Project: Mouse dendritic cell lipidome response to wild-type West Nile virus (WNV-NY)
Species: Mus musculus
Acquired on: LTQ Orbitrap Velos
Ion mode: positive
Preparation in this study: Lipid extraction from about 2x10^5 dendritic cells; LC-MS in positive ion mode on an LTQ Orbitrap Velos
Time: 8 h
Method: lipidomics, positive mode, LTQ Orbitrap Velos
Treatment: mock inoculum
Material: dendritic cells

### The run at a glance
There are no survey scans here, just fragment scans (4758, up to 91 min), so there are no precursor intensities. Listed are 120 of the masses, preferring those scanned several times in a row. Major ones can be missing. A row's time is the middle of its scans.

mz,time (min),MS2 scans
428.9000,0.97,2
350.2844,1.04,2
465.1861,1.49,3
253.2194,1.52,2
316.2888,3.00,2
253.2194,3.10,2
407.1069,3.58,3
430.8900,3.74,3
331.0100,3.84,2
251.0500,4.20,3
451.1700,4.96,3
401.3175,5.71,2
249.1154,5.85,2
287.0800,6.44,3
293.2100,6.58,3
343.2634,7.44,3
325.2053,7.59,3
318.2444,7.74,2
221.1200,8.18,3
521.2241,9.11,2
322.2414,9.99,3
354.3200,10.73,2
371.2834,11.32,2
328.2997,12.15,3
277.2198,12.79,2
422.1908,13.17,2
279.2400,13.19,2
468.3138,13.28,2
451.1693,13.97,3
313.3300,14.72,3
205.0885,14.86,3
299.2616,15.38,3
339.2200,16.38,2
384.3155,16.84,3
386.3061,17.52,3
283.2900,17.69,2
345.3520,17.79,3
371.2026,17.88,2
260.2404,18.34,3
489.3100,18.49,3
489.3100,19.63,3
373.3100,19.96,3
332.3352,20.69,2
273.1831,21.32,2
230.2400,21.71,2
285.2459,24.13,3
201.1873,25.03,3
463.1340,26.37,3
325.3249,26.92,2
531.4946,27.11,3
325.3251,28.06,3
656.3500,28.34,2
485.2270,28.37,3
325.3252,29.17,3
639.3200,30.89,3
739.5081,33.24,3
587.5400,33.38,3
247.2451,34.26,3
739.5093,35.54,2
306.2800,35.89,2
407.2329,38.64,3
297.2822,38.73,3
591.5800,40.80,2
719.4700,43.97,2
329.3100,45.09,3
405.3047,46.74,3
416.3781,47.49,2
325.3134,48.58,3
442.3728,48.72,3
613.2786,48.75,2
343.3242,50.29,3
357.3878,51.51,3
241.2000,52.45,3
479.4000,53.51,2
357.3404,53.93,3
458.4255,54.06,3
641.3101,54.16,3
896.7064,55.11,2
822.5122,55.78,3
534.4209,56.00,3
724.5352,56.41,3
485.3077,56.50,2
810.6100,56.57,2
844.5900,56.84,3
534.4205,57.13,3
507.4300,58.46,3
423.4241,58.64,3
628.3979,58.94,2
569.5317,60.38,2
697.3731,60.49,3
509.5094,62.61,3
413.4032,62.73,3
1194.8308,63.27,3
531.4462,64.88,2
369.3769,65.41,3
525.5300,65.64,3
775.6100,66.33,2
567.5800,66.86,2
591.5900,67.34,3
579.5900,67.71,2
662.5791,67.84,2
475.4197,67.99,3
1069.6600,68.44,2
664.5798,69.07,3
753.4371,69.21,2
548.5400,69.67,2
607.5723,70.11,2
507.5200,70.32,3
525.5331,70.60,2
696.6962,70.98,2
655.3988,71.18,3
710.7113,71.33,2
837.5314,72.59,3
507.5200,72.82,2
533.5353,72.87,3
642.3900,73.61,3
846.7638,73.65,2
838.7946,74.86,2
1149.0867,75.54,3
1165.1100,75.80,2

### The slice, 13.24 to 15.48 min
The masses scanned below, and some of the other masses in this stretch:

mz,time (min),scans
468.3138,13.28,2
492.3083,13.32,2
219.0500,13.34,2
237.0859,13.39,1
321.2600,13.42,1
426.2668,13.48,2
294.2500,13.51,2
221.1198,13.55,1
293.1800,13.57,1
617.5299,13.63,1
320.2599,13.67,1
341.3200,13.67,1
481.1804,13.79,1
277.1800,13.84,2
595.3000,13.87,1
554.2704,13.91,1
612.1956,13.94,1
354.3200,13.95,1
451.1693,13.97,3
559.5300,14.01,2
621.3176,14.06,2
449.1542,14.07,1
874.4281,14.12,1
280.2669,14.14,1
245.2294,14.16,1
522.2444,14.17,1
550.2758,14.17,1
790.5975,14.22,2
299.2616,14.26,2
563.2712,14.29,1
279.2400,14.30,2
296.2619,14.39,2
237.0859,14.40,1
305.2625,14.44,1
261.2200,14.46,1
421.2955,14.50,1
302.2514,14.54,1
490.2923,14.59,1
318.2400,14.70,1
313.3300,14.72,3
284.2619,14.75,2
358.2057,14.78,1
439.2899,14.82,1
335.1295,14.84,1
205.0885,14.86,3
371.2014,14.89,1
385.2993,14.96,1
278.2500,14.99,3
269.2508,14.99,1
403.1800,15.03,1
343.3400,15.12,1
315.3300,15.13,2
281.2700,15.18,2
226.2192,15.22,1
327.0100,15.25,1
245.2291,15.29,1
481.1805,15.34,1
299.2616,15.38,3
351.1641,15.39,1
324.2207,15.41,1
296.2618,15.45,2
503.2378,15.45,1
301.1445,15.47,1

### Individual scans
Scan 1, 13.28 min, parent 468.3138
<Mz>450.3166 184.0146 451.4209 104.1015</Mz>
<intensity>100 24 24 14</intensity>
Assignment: Ion formula C22H47NO7P+; adduct and structure open. This scan alone may not settle the call. Much of the strong signal is not assigned to this ion.

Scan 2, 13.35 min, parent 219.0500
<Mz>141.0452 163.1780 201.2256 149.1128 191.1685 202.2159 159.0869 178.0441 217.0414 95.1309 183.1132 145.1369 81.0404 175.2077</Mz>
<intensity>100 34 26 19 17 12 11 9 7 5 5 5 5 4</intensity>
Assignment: Ion formula C12H11O2S+; adduct and structure open. This scan alone may not settle the call. Much of the strong signal is not assigned to this ion.

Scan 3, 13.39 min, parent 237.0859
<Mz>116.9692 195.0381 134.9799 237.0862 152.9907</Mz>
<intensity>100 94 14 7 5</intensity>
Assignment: Reads as calcium adduct ion (CaC8H21O3S+). (p = 0.93)

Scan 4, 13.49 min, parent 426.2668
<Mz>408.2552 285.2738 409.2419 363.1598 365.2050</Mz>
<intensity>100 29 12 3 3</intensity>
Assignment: [M+H]+ of C26H35NO4; best candidate, uncertain: Piriprost, CCCCCC(O)C=CC1c2cc(CCCCC(=O)O)n(-c3ccccc3)c2CC1O. (p = 0.56).
Candidates for C26H35NO4 [M+H]+, with the chance of each: Piriprost, CCCCCC(O)C=CC1c2cc(CCCCC(=O)O)n(-c3ccccc3)c2CC1O (0.56); not listed (0.44)

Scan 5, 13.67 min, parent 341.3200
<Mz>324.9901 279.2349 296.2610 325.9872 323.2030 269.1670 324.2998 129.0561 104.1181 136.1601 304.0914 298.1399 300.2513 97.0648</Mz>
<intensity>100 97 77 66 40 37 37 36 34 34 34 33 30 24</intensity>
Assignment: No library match. Formula: undetermined. Neutral losses: C2H7N to 296.2610. Low-mass fragments fit 104.1181 C4H14N3+.

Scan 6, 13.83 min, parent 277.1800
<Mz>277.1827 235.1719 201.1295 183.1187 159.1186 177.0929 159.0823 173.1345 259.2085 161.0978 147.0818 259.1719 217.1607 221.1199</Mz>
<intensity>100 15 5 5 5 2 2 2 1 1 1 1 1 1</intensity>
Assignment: Tentative composition C17H25O3+. (p = 0.80)

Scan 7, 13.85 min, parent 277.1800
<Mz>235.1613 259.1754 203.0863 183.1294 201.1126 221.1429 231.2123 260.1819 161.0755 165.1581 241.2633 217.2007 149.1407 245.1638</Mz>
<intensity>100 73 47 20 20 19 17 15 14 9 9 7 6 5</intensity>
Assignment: Tentative composition C17H25O3+. This scan alone may not settle the call. Much of the strong signal is not assigned to this ion.

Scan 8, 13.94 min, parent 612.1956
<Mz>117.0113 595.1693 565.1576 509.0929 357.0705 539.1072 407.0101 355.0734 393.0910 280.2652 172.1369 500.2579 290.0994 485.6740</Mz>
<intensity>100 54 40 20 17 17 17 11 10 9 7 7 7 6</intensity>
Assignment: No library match. Tentative formulas, best first: C22H34N3O17+ 0.31. Neutral losses: NH3 to 595.1693.

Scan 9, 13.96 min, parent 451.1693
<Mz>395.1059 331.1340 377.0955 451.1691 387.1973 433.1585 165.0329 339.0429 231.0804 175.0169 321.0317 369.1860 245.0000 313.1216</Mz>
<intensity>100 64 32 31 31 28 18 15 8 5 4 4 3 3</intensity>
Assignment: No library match. Tentative formulas, best first: C21H28N2O7P+ 0.09. Neutral losses: H2O to 433.1585, C4H8 to 395.1059.

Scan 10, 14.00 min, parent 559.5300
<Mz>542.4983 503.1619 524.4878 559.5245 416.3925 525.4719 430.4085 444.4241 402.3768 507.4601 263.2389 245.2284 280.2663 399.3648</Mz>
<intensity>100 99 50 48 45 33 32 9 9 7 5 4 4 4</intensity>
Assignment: Tentative composition C36H67N2O2+. (p = 0.81)

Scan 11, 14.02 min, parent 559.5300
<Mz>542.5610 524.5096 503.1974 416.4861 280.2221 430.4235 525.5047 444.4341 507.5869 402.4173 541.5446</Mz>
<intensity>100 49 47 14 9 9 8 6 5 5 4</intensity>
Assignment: Tentative composition C36H67N2O2+. This scan alone may not settle the call. Much of the strong signal is not assigned to this ion.

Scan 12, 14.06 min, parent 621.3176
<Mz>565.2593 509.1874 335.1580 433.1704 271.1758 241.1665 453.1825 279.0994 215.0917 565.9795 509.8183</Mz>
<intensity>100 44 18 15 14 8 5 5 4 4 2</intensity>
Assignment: Ion C33H51O7P2+, likely [M+H]+ of C33H50O7P2; structure open. (p = 0.89). Class: Benzene and substituted derivatives. This scan alone may not settle the call.
Candidates for C33H50O7P2 [M+H]+, with the chance of each: CC(C)(C)c1ccc(OP2OCC3(CO2)COP(=O)(Oc2ccc(C(C)(C)C)cc2C(C)(C)C)OC3)c(C(C)(C)C)c1 (0.29); CC(C)(C)c1ccc(OP2(=O)OCC3(CO2)COP(=O)(c2ccc(C(C)(C)C)cc2C(C)(C)C)OC3)c(C(C)(C)C)c1 (in silico) (0.03); not listed (0.68)

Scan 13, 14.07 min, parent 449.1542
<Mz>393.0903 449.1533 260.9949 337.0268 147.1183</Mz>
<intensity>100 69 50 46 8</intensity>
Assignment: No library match. Tentative formulas, best first: C20H25N4O6S+ 0.08. Neutral losses: C4H8 to 393.0903.

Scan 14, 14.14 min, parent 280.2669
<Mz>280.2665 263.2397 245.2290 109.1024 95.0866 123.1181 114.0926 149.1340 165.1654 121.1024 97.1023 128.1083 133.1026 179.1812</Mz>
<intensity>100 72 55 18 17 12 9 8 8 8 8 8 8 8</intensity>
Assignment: Tentatively the lipid FA 18:2 amide (C18H33NO, [M+H]+). (p = 0.56)

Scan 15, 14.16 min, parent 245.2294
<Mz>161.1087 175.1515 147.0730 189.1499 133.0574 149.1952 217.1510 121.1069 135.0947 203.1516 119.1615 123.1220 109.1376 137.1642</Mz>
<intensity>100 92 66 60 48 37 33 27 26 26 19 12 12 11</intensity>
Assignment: Tentative composition C18H29+. May be an in-source fragment. Much of the strong signal is not assigned to this ion.

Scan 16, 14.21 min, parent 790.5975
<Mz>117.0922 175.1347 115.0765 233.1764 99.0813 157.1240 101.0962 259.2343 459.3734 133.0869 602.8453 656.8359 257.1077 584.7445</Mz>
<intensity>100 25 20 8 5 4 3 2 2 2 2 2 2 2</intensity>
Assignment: [M+NH4]+ of C39H80O14; best candidate, uncertain: CC(O)COC(C)COC(C)COC(C)COC(C)COC(C)COC(C)COC(C)COC(C)COC(C)COC(C)COC(C)COC(C)CO. (p = 0.60). Class: Organooxygen compounds.
Candidates for C39H80O14 [M+NH4]+, with the chance of each: CC(O)COC(C)COC(C)COC(C)COC(C)COC(C)COC(C)COC(C)COC(C)COC(C)COC(C)COC(C)COC(C)CO (0.60); not listed (0.40)

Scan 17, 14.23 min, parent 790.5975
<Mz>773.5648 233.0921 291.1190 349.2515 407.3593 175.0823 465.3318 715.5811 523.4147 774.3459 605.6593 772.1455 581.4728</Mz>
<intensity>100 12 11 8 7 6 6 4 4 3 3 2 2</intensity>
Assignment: [M+NH4]+ of C39H80O14, probably CC(O)COC(C)COC(C)COC(C)COC(C)COC(C)COC(C)COC(C)COC(C)COC(C)COC(C)COC(C)COC(C)CO. (p = 0.71). Class: Organooxygen compounds. This scan alone may not settle the call.
Candidates for C39H80O14 [M+NH4]+, with the chance of each: CC(O)COC(C)COC(C)COC(C)COC(C)COC(C)COC(C)COC(C)COC(C)COC(C)COC(C)COC(C)COC(C)CO (0.71); not listed (0.29)

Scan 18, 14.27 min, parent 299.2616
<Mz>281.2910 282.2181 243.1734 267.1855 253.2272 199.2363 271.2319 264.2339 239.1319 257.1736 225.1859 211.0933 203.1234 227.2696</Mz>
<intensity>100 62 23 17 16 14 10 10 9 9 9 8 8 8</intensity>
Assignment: Tentative composition C18H35O3+. This scan alone may not settle the call. Much of the strong signal is not assigned to this ion.

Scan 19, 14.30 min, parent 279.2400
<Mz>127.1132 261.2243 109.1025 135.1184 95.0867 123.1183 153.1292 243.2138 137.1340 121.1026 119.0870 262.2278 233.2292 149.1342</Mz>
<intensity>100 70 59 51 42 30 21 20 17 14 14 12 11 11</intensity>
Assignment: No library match. Formula: undetermined.

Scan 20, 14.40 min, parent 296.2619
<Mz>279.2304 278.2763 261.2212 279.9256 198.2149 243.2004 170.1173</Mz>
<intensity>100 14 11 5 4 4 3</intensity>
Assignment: Ion formula C18H34NO2+; adduct and structure open. This scan alone may not settle the call.

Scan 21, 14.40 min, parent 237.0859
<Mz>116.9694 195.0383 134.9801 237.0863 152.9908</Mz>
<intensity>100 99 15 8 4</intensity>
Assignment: Reads as calcium adduct ion (CaC8H21O3S+). (p = 0.93)

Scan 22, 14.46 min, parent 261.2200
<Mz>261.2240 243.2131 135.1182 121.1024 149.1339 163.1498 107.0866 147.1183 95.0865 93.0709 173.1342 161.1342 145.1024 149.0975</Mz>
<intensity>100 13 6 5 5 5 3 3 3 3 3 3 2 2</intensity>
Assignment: Ion C18H29O+, likely [M+H]+ of C18H28O; structure open. (p = 0.72)

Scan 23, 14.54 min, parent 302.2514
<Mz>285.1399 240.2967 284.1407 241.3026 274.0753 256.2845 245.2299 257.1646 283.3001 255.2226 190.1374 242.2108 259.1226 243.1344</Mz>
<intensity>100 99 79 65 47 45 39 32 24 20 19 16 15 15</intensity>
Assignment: Tentative composition C20H32NO+. This ion alone may not settle the call.

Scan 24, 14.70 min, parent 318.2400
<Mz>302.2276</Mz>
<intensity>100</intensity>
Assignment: Tentative composition C18H33NNaO2+. This ion alone may not settle the call. (p = 0.79)

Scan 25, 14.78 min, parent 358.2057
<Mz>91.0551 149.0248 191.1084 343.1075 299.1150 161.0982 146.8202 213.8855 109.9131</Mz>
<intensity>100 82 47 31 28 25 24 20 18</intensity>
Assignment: Tentative composition C21H28NO4+. (p = 0.71) Class: Benzene and substituted derivatives.

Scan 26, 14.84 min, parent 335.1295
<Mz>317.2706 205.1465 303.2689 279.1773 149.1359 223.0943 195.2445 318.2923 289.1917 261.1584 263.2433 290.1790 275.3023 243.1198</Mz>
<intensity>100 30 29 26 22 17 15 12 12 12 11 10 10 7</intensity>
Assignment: Tentative composition C19H20NaO4+. This ion alone may not settle the call. Much of the strong signal is not assigned to this ion.

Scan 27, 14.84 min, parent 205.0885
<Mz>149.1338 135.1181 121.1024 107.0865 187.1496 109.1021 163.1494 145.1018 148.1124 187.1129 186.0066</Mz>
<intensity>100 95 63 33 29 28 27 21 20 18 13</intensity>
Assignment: Ion formula C12H13O3+; adduct and structure open. This scan alone may not settle the call.

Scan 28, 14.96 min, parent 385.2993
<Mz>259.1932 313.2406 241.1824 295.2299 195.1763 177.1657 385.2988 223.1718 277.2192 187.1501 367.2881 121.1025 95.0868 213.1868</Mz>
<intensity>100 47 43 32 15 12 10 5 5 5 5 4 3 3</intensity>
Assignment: Tentative composition C22H41O5+. (p = 0.64).
Candidates for C22H40O5 [M+H]+, with the chance of each: O=C1CCCCCCCCCCCCC(=O)OCCCCOCCCCO1 (in silico) (0.13); not listed (0.87)

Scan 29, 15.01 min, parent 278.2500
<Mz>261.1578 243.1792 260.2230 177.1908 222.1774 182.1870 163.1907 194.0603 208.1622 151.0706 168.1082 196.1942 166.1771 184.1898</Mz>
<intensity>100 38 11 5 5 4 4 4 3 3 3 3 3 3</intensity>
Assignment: Ion formula C18H32NO+; adduct and structure open. This scan alone may not settle the call. Much of the strong signal is not assigned to this ion.

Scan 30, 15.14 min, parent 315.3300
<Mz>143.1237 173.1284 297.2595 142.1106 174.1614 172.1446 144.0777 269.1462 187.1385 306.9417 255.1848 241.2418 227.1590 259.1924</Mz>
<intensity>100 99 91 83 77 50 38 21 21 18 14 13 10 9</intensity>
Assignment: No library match. Formula: undetermined.

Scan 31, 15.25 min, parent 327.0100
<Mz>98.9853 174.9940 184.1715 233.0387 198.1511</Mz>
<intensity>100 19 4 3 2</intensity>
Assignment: Tentative composition C9H19Cl3O4P+.

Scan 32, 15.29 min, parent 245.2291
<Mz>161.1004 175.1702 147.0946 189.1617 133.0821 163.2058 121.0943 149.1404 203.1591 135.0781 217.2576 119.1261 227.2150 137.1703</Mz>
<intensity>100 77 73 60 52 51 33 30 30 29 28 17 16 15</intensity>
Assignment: Ion formula C18H29+; adduct and structure open. This scan alone may not settle the call. Much of the strong signal is not assigned to this ion.

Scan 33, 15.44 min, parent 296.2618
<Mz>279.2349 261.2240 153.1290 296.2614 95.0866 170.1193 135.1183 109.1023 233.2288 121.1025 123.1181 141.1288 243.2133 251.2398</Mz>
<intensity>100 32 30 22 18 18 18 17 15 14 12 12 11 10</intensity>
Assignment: Ion formula C18H34NO2+; adduct and structure open. (p = 0.98)

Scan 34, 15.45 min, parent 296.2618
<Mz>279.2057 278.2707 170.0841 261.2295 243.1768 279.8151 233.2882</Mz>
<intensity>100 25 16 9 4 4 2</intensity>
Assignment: Ion formula C18H34NO2+; adduct and structure open. This scan alone may not settle the call. Much of the strong signal is not assigned to this ion.

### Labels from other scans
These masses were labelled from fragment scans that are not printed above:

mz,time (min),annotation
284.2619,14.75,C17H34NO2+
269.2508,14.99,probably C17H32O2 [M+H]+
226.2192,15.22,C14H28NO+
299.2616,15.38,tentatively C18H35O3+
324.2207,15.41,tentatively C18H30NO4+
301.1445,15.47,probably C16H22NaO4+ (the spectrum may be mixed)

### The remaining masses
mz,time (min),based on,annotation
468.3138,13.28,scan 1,probably C22H47NO7P+ (the spectrum may be mixed)
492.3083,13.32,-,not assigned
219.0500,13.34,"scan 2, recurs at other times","probably C12H11O2S+ (the spectrum may be mixed) (perhaps background, or a peak's tail)"
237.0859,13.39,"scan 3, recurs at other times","probably a calcium adduct ion (perhaps background, or a peak's tail)"
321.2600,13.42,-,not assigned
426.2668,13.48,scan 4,"tentatively Piriprost, C26H35NO4 [M+H]+"
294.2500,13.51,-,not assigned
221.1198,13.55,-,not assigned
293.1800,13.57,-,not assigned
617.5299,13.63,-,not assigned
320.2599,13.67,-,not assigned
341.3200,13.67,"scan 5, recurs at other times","not assigned (perhaps background, or a peak's tail)"
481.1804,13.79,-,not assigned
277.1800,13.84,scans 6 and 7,tentatively C17H25O3+
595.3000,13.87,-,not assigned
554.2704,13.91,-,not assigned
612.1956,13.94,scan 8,not assigned
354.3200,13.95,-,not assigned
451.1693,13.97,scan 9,not assigned
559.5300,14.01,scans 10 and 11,tentatively C36H67N2O2+
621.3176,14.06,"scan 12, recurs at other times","probably C33H50O7P2 [M+H]+ (perhaps background, or a peak's tail)"
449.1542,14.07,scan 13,not assigned
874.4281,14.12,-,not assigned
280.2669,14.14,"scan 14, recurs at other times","tentatively FA 18:2 amide, C18H33NO [M+H]+ (perhaps background, or a peak's tail)"
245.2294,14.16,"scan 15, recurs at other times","tentatively C18H29+ (the spectrum may be mixed) (perhaps background, or a peak's tail)"
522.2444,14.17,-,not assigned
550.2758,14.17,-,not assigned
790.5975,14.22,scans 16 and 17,"likely CC(O)COC(C)COC(C)COC(C)COC(C)COC(C)COC(C)COC(C)COC(C)COC(C)COC(C)COC(C)COC(C)CO, C39H80O14 [M+NH4]+, usually a lab contaminant"
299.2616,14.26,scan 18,tentatively C18H35O3+ (the spectrum may be mixed)
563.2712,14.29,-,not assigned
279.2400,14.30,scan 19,not assigned
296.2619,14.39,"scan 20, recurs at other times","probably C18H34NO2+ (perhaps background, or a peak's tail)"
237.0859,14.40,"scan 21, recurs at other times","probably a calcium adduct ion (perhaps background, or a peak's tail)"
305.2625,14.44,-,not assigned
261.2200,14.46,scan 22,probably C18H28O [M+H]+
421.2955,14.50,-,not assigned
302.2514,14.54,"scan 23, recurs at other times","tentatively C20H32NO+ (perhaps background, or a peak's tail)"
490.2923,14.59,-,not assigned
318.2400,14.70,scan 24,tentatively C18H33NNaO2+
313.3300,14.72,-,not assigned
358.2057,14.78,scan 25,tentatively C21H28NO4+
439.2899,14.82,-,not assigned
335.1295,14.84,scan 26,tentatively C19H20NaO4+ (the spectrum may be mixed)
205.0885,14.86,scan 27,probably C12H13O3+
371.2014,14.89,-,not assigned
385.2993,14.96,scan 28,tentatively C22H41O5+
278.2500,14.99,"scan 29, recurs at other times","probably C18H32NO+ (the spectrum may be mixed) (perhaps background, or a peak's tail)"
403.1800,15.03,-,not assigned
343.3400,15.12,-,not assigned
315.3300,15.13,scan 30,not assigned
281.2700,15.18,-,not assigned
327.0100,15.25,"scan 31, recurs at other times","tentatively C9H19Cl3O4P+ (perhaps background, or a peak's tail)"
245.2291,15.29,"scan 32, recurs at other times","probably C18H29+ (the spectrum may be mixed) (perhaps background, or a peak's tail)"
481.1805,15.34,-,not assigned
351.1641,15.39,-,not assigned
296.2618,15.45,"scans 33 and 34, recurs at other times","C18H34NO2+ (perhaps background, or a peak's tail)"
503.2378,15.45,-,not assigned